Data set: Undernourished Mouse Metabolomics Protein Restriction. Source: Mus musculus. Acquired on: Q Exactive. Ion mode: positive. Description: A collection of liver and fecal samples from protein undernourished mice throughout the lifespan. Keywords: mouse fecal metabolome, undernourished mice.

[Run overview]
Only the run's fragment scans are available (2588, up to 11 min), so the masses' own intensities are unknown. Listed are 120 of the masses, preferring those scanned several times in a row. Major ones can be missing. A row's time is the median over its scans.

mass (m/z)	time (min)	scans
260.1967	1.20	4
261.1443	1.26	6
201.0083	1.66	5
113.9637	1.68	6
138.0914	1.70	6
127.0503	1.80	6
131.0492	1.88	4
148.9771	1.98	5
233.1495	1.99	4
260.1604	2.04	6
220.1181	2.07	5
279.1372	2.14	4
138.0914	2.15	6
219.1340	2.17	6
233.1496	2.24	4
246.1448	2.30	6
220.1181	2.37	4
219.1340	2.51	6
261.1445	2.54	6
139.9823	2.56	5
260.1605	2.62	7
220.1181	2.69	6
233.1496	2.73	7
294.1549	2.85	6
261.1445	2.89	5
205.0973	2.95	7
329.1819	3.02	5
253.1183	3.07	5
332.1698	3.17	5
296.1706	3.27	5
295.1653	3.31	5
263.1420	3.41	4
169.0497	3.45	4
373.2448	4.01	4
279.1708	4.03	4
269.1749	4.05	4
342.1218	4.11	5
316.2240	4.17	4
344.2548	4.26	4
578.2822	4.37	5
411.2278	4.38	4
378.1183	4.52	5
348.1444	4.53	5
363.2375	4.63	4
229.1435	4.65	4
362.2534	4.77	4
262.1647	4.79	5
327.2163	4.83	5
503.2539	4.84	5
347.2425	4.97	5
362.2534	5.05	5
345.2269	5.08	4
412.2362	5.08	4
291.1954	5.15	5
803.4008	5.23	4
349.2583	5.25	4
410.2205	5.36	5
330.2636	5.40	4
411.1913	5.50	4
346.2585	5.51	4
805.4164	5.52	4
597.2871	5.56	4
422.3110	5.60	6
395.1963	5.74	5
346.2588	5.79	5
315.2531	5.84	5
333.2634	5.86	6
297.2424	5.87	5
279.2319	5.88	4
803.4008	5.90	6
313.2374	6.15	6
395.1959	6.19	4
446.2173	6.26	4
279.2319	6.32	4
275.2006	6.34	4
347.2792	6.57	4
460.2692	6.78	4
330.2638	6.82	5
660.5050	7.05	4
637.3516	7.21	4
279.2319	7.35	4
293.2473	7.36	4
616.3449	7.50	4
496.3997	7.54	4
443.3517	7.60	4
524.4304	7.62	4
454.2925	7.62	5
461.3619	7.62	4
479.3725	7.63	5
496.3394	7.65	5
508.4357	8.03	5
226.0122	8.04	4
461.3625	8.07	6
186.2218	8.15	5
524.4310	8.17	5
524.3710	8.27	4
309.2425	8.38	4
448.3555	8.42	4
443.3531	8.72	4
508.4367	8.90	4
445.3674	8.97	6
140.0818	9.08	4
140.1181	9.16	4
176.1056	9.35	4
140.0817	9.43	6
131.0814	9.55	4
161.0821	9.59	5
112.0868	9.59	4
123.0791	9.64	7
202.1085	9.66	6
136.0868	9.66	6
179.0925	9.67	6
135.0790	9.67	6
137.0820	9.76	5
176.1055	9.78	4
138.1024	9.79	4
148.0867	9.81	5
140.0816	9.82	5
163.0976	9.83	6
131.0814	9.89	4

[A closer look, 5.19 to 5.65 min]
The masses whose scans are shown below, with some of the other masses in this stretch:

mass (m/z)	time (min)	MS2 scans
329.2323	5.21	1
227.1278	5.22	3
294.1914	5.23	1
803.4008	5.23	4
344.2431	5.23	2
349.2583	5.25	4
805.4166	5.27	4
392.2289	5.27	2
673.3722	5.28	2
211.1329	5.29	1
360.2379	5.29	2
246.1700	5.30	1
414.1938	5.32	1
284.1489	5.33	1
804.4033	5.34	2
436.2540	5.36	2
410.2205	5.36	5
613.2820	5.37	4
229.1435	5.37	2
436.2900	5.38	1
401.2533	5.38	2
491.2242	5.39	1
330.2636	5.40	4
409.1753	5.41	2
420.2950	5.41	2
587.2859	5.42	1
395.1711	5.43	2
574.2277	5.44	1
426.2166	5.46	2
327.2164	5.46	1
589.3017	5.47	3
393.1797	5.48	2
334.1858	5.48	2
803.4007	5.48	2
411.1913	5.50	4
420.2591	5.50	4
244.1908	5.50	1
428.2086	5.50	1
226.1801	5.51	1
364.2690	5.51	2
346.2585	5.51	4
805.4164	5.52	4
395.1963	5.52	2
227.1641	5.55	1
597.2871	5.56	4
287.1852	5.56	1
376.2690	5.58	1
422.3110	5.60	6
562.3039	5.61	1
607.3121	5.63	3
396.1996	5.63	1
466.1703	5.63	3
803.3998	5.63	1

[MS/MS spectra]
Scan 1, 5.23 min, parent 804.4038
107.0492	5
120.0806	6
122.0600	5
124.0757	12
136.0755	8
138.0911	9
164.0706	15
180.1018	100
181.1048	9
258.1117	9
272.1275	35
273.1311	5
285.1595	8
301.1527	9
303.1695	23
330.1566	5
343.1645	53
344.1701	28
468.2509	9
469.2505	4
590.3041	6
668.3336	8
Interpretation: Fragments with one fitting formula: 138.0911 C8H12NO+, 136.0755 C8H10NO+, 124.0757 C7H10NO+, 120.0806 C8H10N+, 107.0492 C7H7O+.

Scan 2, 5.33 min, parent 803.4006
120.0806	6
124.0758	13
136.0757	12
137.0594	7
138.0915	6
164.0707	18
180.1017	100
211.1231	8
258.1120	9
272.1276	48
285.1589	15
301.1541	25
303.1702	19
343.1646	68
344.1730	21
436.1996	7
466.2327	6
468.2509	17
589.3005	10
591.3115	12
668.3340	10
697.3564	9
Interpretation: Fragments with one fitting formula: 138.0915 C8H12NO+, 136.0757 C8H10NO+, 124.0758 C7H10NO+, 120.0806 C8H10N+.

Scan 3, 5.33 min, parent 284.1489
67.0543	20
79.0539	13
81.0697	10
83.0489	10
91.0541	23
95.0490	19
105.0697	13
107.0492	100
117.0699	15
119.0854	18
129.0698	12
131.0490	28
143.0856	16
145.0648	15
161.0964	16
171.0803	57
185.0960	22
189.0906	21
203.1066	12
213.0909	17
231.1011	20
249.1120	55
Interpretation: Likely formula C14H18O5 ([M+NH4]+, ion C14H22NO5+).
Peaks:
- 67.0543 C5H7+
- 79.0539 C6H7+
- 81.0697 C6H9+
- 83.0489 C5H7O+
- 91.0541 C7H7+
- 95.0490 C6H7O+
- 105.0697 C8H9+
- 107.0492 C7H7O+
- 117.0699 C9H9+
- 119.0854 C9H11+
- 129.0698 C10H9+
- 131.0490 C9H7O+
- 143.0856 C11H11+
- 145.0648 C10H9O+
- 161.0964 C11H13O+
- 171.0803 C12H11O+
- 185.0960 C13H13O+
- 189.0906 C12H13O2+
- 203.1066 C13H15O2+
- 213.0909 C14H13O2+
- 231.1011 C14H15O3+ (loss of 2 H2O + NH3)
- 249.1120 C14H17O4+ (loss of H2O + NH3)

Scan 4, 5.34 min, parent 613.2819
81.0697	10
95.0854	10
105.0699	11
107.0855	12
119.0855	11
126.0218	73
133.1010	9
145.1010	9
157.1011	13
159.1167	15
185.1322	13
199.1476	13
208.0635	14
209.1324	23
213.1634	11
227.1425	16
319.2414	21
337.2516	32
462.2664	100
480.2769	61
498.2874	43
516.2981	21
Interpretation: Composition C26H49N2O10S2+; not identified further.
Peaks:
- 81.0697 C6H9+
- 95.0854 C7H11+
- 105.0699 C8H9+
- 107.0855 C8H11+
- 119.0855 C9H11+
- 126.0218 C2H8NO3S+
- 133.1010 C10H13+
- 145.1010 C11H13+
- 157.1011 C12H13+
- 159.1167 C12H15+
- 185.1322 C14H17+
- 199.1476 C15H19+
- 208.0635 C7H14NO4S+
- 213.1634 C16H21+
- 227.1425 C16H19O+
- 516.2981 C26H46NO7S+ (loss of H3NO3S)

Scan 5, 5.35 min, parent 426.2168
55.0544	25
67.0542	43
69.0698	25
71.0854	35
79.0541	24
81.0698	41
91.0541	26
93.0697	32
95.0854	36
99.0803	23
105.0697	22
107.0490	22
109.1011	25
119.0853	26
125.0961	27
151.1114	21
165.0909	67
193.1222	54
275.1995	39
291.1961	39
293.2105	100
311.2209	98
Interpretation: Fragments with one fitting formula: 151.1114 C10H15O+, 125.0961 C8H13O+, 119.0853 C9H11+, 109.1011 C8H13+, 107.0490 C7H7O+, 105.0697 C8H9+, 99.0803 C6H11O+, 95.0854 C7H11+, 93.0697 C7H9+, 91.0541 C7H7+, 81.0698 C6H9+, 79.0541 C6H7+, 71.0854 C5H11+, 69.0698 C5H9+, 67.0542 C5H7+, 55.0544 C4H7+.

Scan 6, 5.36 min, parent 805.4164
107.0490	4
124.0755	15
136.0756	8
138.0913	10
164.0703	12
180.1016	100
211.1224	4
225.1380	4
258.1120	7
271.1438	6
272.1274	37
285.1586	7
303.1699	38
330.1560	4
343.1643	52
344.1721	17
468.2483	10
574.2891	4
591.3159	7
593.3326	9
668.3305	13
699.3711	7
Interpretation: Fragments with one fitting formula: 138.0913 C8H12NO+, 136.0756 C8H10NO+, 124.0755 C7H10NO+.

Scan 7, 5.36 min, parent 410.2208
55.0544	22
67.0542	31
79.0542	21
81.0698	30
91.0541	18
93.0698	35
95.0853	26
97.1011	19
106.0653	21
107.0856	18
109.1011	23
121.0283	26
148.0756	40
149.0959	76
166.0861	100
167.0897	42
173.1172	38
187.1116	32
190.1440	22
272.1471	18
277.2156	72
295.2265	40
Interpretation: Tentative composition C18H36NO7S+. A better scan would help confirm this.
Peaks:
- 55.0544 C4H7+
- 67.0542 C5H7+
- 79.0542 C6H7+
- 81.0698 C6H9+
- 91.0541 C7H7+
- 93.0698 C7H9+
- 95.0853 C7H11+
- 97.1011 C7H13+
- 107.0856 C8H11+
- 109.1011 C8H13+
- 121.0283 C7H5O2+
- 149.0959 C10H13O+
- 166.0861 C9H12NO2+
- 173.1172 C9H17O3+
- 187.1116 C13H15O+
- 190.1440 C9H20NO3+

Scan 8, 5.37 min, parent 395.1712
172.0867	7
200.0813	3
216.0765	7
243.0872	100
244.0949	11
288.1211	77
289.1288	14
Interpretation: Tentative composition C21H23N4O4+.
Peaks:
- 172.0867 C10H10N3+
- 216.0765 C11H10N3O2+
- 243.0872 C12H11N4O2+
- 244.0949 C12H12N4O2+•
- 288.1211 C14H16N4O3+•
- 289.1288 C14H17N4O3+

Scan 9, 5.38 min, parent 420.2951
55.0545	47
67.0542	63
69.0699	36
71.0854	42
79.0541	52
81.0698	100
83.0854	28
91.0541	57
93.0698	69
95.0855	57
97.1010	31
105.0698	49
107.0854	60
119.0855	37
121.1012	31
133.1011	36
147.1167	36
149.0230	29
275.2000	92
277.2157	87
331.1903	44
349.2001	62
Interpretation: Formula candidates: C21H42NO7+ 0.61. The first would be C21H38O7 as [M+NH4]+. If C21H42NO7+: peaks explained: 277.2157 C18H29O2+, 275.2000 C18H27O2+, 149.0230 C8H5O3+, 147.1167 C11H15+, 133.1011 C10H13+, 121.1012 C9H13+, 119.0855 C9H11+, 107.0854 C8H11+, 105.0698 C8H9+, 97.1010 C7H13+, 95.0855 C7H11+, 93.0698 C7H9+, 91.0541 C7H7+, 83.0854 C6H11+, 81.0698 C6H9+, 79.0541 C6H7+, 71.0854 C5H11+, 69.0699 C5H9+, 67.0542 C5H7+, 55.0545 C4H7+.

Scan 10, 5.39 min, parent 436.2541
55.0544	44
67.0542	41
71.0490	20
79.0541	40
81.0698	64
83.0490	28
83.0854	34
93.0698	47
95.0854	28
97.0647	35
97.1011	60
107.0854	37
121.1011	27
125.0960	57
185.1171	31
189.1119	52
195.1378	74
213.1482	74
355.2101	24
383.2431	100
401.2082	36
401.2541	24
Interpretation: Likely formula C20H34O9 ([M+NH4]+, ion C20H38NO9+).
Peaks:
- 55.0544 C4H7+
- 67.0542 C5H7+
- 71.0490 C4H7O+
- 79.0541 C6H7+
- 81.0698 C6H9+
- 83.0490 C5H7O+
- 83.0854 C6H11+
- 93.0698 C7H9+
- 95.0854 C7H11+
- 97.0647 C6H9O+
- 97.1011 C7H13+
- 107.0854 C8H11+
- 121.1011 C9H13+
- 125.0960 C8H13O+
- 185.1171 C10H17O3+
- 189.1119 C9H17O4+
- 195.1378 C12H19O2+
- 213.1482 C12H21O3+
- 355.2101 C19H31O6+

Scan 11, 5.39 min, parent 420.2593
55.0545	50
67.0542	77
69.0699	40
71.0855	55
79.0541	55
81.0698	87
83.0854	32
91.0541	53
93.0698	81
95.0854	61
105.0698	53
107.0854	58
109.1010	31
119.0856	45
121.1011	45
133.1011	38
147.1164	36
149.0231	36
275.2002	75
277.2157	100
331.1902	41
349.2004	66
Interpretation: Likely formula C20H34O8 ([M+NH4]+, ion C20H38NO8+).
Peaks:
- 55.0545 C4H7+
- 67.0542 C5H7+
- 69.0699 C5H9+
- 71.0855 C5H11+
- 79.0541 C6H7+
- 81.0698 C6H9+
- 83.0854 C6H11+
- 91.0541 C7H7+
- 93.0698 C7H9+
- 95.0854 C7H11+
- 105.0698 C8H9+
- 107.0854 C8H11+
- 109.1010 C8H13+
- 119.0856 C9H11+
- 121.1011 C9H13+
- 133.1011 C10H13+
- 147.1164 C11H15+
- 149.0231 C8H5O3+
- 275.2002 C18H27O2+
- 277.2157 C18H29O2+
- 331.1902 C20H27O4+
- 349.2004 C20H29O5+
Chance of each structure for C20H34O8 [M+NH4]+:
- 5S-HETE di-endoperoxide, CCCCCC(O)CCC1OOC(C=CC(O)CCCC(=O)O)C2CC1OO2: 15%
- none of these: 85%

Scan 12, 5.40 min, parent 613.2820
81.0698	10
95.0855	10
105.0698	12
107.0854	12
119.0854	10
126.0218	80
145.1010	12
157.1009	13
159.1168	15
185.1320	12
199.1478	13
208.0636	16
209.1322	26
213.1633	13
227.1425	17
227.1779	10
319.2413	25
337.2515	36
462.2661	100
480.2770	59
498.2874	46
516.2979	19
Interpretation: Composition C26H49N2O10S2+; not identified further. Class: Steroids and steroid derivatives.
Peaks:
- 81.0698 C6H9+
- 95.0855 C7H11+
- 105.0698 C8H9+
- 107.0854 C8H11+
- 119.0854 C9H11+
- 126.0218 C2H8NO3S+
- 145.1010 C11H13+
- 157.1009 C12H13+
- 159.1168 C12H15+
- 185.1320 C14H17+
- 199.1478 C15H19+
- 208.0636 C7H14NO4S+
- 213.1633 C16H21+
- 227.1425 C16H19O+
- 516.2979 C26H46NO7S+ (loss of H3NO3S)

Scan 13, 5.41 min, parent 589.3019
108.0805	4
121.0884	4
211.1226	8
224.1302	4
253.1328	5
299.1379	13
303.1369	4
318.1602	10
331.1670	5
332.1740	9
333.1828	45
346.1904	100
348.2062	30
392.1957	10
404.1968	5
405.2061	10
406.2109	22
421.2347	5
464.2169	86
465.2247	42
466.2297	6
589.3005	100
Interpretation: Likely formula C33H40N4O6 ([M+H]+, ion C33H41N4O6+).
Peaks:
- 108.0805 C7H10N+
- 211.1226 C14H15N2+
- 253.1328 C16H17N2O+
- 299.1379 C17H19N2O3+
- 303.1369 C21H19O2+
- 318.1602 C20H20N3O+
- 333.1828 C21H23N3O+•
- 346.1904 C22H24N3O+
- 348.2062 C22H26N3O+
- 392.1957 C23H26N3O3+
- 404.1968 C24H26N3O3+
- 405.2061 C26H29O4+
- 406.2109 C24H28N3O3+
- 464.2169 C26H30N3O5+
- 465.2247 C26H31N3O5+•
- 589.3005 C33H41N4O6+ (precursor)
Chance of each structure for C33H40N4O6 [M+H]+:
- CC=C1C(=CC2=NC(=Cc3[nH]c(CC4NC(=O)C(CC)=C4C)c(C)c3CCC(=O)O)C(CCC(=O)O)=C2C)NC(=O)C1C (in silico): 10%
- none of these: 90%

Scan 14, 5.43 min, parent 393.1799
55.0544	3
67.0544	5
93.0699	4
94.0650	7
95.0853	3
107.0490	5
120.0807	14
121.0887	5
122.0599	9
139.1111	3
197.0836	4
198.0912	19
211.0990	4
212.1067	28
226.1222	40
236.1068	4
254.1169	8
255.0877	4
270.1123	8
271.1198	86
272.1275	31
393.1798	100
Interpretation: Tentative composition C23H25N2O4+. Another ion of the same compound would help confirm this.
Peaks:
- 67.0544 C5H7+
- 93.0699 C7H9+
- 94.0650 C6H8N+
- 107.0490 C7H7O+
- 120.0807 C8H10N+
- 122.0599 C7H8NO+
- 198.0912 C13H12NO+
- 212.1067 C14H14NO+
- 226.1222 C15H16NO+
- 236.1068 C16H14NO+
- 254.1169 C16H16NO2+
- 270.1123 C16H16NO3+
- 271.1198 C16H17NO3+•
- 272.1275 C16H18NO3+
- 393.1798 C23H25N2O4+ (precursor)

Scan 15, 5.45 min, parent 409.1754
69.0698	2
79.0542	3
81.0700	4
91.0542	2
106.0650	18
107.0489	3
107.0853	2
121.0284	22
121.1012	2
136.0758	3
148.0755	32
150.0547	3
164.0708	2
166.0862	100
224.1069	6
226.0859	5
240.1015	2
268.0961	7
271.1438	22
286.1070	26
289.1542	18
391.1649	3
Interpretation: Likely formula C23H24N2O5 ([M+H]+, ion C23H25N2O5+). Class: Benzene and substituted derivatives.
Peaks:
- 106.0650 C7H8N+
- 121.0284 C7H5O2+
- 148.0755 C9H10NO+
- 166.0862 C9H12NO2+
- 224.1069 C15H14NO+
- 226.0859 C14H12NO2+
- 268.0961 C16H14NO3+
- 271.1438 C16H19N2O2+
- 286.1070 C16H16NO4+
- 289.1542 C16H21N2O3+

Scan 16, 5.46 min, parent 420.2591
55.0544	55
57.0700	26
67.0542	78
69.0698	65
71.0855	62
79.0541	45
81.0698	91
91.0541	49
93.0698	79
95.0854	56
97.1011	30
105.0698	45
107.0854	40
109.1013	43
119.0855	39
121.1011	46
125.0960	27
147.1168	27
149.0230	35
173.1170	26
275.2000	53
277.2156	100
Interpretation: Likely formula C20H34O8 ([M+NH4]+, ion C20H38NO8+).
Peaks:
- 55.0544 C4H7+
- 57.0700 C4H9+
- 67.0542 C5H7+
- 69.0698 C5H9+
- 71.0855 C5H11+
- 79.0541 C6H7+
- 81.0698 C6H9+
- 91.0541 C7H7+
- 93.0698 C7H9+
- 95.0854 C7H11+
- 97.1011 C7H13+
- 105.0698 C8H9+
- 107.0854 C8H11+
- 109.1013 C8H13+
- 119.0855 C9H11+
- 121.1011 C9H13+
- 125.0960 C8H13O+
- 147.1168 C11H15+
- 149.0230 C8H5O3+
- 173.1170 C9H17O3+
- 275.2000 C18H27O2+
- 277.2156 C18H29O2+
Chance of each structure for C20H34O8 [M+NH4]+:
- 5S-HETE di-endoperoxide, CCCCCC(O)CCC1OOC(C=CC(O)CCCC(=O)O)C2CC1OO2: 15%
- none of these: 85%

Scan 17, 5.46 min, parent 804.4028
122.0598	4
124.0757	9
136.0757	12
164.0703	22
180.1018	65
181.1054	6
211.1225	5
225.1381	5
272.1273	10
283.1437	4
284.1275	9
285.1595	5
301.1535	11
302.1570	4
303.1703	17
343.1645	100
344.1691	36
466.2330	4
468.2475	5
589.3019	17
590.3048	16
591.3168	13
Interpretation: Fragments with one fitting formula: 136.0757 C8H10NO+, 124.0757 C7H10NO+.

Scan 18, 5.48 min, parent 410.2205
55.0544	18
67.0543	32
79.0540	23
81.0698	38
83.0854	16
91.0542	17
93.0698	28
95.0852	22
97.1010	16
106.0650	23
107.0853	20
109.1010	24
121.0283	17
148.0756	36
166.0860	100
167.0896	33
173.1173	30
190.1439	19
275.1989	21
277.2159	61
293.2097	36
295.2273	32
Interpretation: Tentative composition C18H36NO7S+. A better scan would help confirm this.
Peaks:
- 55.0544 C4H7+
- 67.0543 C5H7+
- 79.0540 C6H7+
- 81.0698 C6H9+
- 83.0854 C6H11+
- 91.0542 C7H7+
- 93.0698 C7H9+
- 95.0852 C7H11+
- 97.1010 C7H13+
- 107.0853 C8H11+
- 109.1010 C8H13+
- 121.0283 C7H5O2+
- 166.0860 C9H12NO2+
- 173.1173 C9H17O3+
- 190.1439 C9H20NO3+

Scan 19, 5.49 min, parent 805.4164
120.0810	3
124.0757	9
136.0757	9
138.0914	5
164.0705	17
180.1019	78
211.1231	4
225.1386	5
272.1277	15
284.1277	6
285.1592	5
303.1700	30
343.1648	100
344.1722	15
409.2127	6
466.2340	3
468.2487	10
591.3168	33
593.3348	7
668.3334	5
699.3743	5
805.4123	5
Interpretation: Fragments with one fitting formula: 136.0757 C8H10NO+, 124.0757 C7H10NO+.

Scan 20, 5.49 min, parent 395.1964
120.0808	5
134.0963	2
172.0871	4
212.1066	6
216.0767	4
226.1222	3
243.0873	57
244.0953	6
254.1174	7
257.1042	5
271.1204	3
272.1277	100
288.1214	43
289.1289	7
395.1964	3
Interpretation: Composition C23H27N2O4+; not identified further. A better scan would help confirm this.

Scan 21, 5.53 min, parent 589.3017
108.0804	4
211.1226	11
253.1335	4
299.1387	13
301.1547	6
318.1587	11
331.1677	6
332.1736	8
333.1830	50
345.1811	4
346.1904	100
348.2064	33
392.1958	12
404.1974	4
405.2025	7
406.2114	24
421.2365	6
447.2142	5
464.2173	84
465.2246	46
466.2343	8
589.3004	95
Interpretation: Likely formula C33H40N4O6 ([M+H]+, ion C33H41N4O6+). Class: Tetrapyrroles and derivatives.
Peaks:
- 211.1226 C14H15N2+
- 299.1387 C17H19N2O3+
- 301.1547 C17H21N2O3+
- 318.1587 C20H20N3O+
- 333.1830 C21H23N3O+•
- 345.1811 C19H25N2O4+
- 346.1904 C22H24N3O+
- 348.2064 C22H26N3O+
- 392.1958 C23H26N3O3+
- 405.2025 C21H29N2O6+
- 406.2114 C24H28N3O3+
- 421.2365 C27H33O4+
- 464.2173 C26H30N3O5+
- 465.2246 C26H31N3O5+•
- 466.2343 C26H32N3O5+
- 589.3004 C33H41N4O6+ (precursor)
Chance of each structure for C33H40N4O6 [M+H]+:
- CC=C1C(=CC2=NC(=Cc3[nH]c(CC4NC(=O)C(CC)=C4C)c(C)c3CCC(=O)O)C(CCC(=O)O)=C2C)NC(=O)C1C (in silico): 10%
- none of these: 90%

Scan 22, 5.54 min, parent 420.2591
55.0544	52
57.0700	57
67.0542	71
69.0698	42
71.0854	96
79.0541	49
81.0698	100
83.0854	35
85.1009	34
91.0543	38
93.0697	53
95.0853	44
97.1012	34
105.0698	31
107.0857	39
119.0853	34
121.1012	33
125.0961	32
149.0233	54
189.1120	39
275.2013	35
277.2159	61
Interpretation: Likely formula C20H34O8 ([M+NH4]+, ion C20H38NO8+).
Peaks:
- 55.0544 C4H7+
- 57.0700 C4H9+
- 67.0542 C5H7+
- 69.0698 C5H9+
- 71.0854 C5H11+
- 79.0541 C6H7+
- 81.0698 C6H9+
- 83.0854 C6H11+
- 85.1009 C6H13+
- 91.0543 C7H7+
- 93.0697 C7H9+
- 95.0853 C7H11+
- 97.1012 C7H13+
- 105.0698 C8H9+
- 107.0857 C8H11+
- 119.0853 C9H11+
- 121.1012 C9H13+
- 125.0961 C8H13O+
- 149.0233 C8H5O3+
- 189.1120 C9H17O4+
- 275.2013 C18H27O2+
- 277.2159 C18H29O2+
Chance of each structure for C20H34O8 [M+NH4]+:
- 5S-HETE di-endoperoxide, CCCCCC(O)CCC1OOC(C=CC(O)CCCC(=O)O)C2CC1OO2: 15%
- none of these: 85%

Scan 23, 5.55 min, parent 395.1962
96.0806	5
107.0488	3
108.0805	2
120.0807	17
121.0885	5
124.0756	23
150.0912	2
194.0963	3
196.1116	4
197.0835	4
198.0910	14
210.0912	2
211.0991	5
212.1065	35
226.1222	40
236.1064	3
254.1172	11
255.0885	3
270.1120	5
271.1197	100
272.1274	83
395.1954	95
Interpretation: Likely formula C23H26N2O4 ([M+H]+, ion C23H27N2O4+). A better scan would help confirm this.
Peaks:
- 96.0806 C6H10N+
- 120.0807 C8H10N+
- 124.0756 C7H10NO+
- 198.0910 C13H12NO+
- 212.1065 C14H14NO+
- 226.1222 C15H16NO+
- 254.1172 C16H16NO2+
- 270.1120 C16H16NO3+
- 271.1197 C16H17NO3+•
- 272.1274 C16H18NO3+
- 395.1954 C23H27N2O4+ (precursor)

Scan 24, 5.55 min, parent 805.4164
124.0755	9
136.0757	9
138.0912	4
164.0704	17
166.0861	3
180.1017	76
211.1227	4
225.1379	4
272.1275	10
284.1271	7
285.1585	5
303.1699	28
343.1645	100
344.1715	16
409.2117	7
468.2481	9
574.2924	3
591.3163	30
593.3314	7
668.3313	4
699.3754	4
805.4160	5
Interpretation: Fragments with one fitting formula: 136.0757 C8H10NO+, 124.0755 C7H10NO+.

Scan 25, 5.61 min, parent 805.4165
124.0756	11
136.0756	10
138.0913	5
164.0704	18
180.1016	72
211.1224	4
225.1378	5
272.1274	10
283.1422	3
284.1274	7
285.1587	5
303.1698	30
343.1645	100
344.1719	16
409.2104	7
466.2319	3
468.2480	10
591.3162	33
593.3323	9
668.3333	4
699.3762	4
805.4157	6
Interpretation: Fragments with one fitting formula: 136.0756 C8H10NO+, 124.0756 C7H10NO+.

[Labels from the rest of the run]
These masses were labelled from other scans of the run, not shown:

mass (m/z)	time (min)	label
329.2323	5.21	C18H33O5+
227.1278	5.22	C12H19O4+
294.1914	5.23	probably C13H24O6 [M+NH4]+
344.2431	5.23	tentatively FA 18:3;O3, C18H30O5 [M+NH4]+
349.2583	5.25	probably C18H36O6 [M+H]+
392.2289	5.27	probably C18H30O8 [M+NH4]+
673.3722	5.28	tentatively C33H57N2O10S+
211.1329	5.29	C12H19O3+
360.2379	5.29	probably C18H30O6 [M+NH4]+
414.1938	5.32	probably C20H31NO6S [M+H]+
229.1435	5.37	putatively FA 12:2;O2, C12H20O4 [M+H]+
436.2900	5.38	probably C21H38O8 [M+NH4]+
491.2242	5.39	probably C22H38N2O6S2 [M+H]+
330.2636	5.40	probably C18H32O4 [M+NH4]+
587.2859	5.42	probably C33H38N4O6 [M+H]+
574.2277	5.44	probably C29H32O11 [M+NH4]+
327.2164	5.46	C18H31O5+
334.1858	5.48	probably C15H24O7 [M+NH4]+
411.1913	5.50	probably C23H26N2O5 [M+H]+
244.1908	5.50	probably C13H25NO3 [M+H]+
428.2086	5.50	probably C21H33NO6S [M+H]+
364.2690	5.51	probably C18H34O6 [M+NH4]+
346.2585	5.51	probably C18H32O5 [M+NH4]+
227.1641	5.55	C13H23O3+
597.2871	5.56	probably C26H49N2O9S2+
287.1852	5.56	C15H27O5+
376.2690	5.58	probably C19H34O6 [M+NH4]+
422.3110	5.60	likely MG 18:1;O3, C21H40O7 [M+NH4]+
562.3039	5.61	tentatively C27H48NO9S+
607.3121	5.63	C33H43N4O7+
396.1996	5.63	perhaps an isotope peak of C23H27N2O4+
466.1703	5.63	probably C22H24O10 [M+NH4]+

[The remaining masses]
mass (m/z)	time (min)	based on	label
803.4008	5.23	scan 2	not assigned
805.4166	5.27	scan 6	not assigned
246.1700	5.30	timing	probably [M+NH4]+ of the molecule that gives 229.1435 (putatively FA 12:2;O2)
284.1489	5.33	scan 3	probably C14H18O5 [M+NH4]+
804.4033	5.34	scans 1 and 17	not assigned
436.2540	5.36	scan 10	probably C20H34O9 [M+NH4]+
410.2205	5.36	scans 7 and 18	tentatively C18H36NO7S+
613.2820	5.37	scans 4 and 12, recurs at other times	C26H49N2O10S2+ (perhaps background, or a peak's tail)
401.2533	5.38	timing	probably [M+H-H2O]+ of the molecule that gives 436.2900 (C21H38O8)
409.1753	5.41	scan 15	probably C23H24N2O5 [M+H]+
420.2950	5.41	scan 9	not assigned
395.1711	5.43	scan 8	tentatively C21H23N4O4+
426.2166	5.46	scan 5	not assigned
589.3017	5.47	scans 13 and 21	probably C33H40N4O6 [M+H]+
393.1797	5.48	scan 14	tentatively C23H25N2O4+
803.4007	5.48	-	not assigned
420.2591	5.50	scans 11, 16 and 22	probably C20H34O8 [M+NH4]+
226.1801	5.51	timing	probably [M+H-H2O]+ of the molecule that gives 244.1908 (C13H25NO3)
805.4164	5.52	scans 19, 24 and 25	not assigned
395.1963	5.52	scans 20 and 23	probably C23H26N2O4 [M+H]+
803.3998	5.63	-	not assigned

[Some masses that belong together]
- At 5.37 min, 2 masses probably come from one molecule, putatively FA 12:2;O2 (C12H20O4): 229.1435 [M+H]+ and 246.1700 [M+NH4]+.
- At 5.38 min, 2 masses probably come from one molecule, C21H38O8: 436.2900 [M+NH4]+ and 401.2533 [M+H-H2O]+.
- At 5.50 min, 2 masses probably come from one molecule, C13H25NO3: 244.1908 [M+H]+ and 226.1801 [M+H-H2O]+.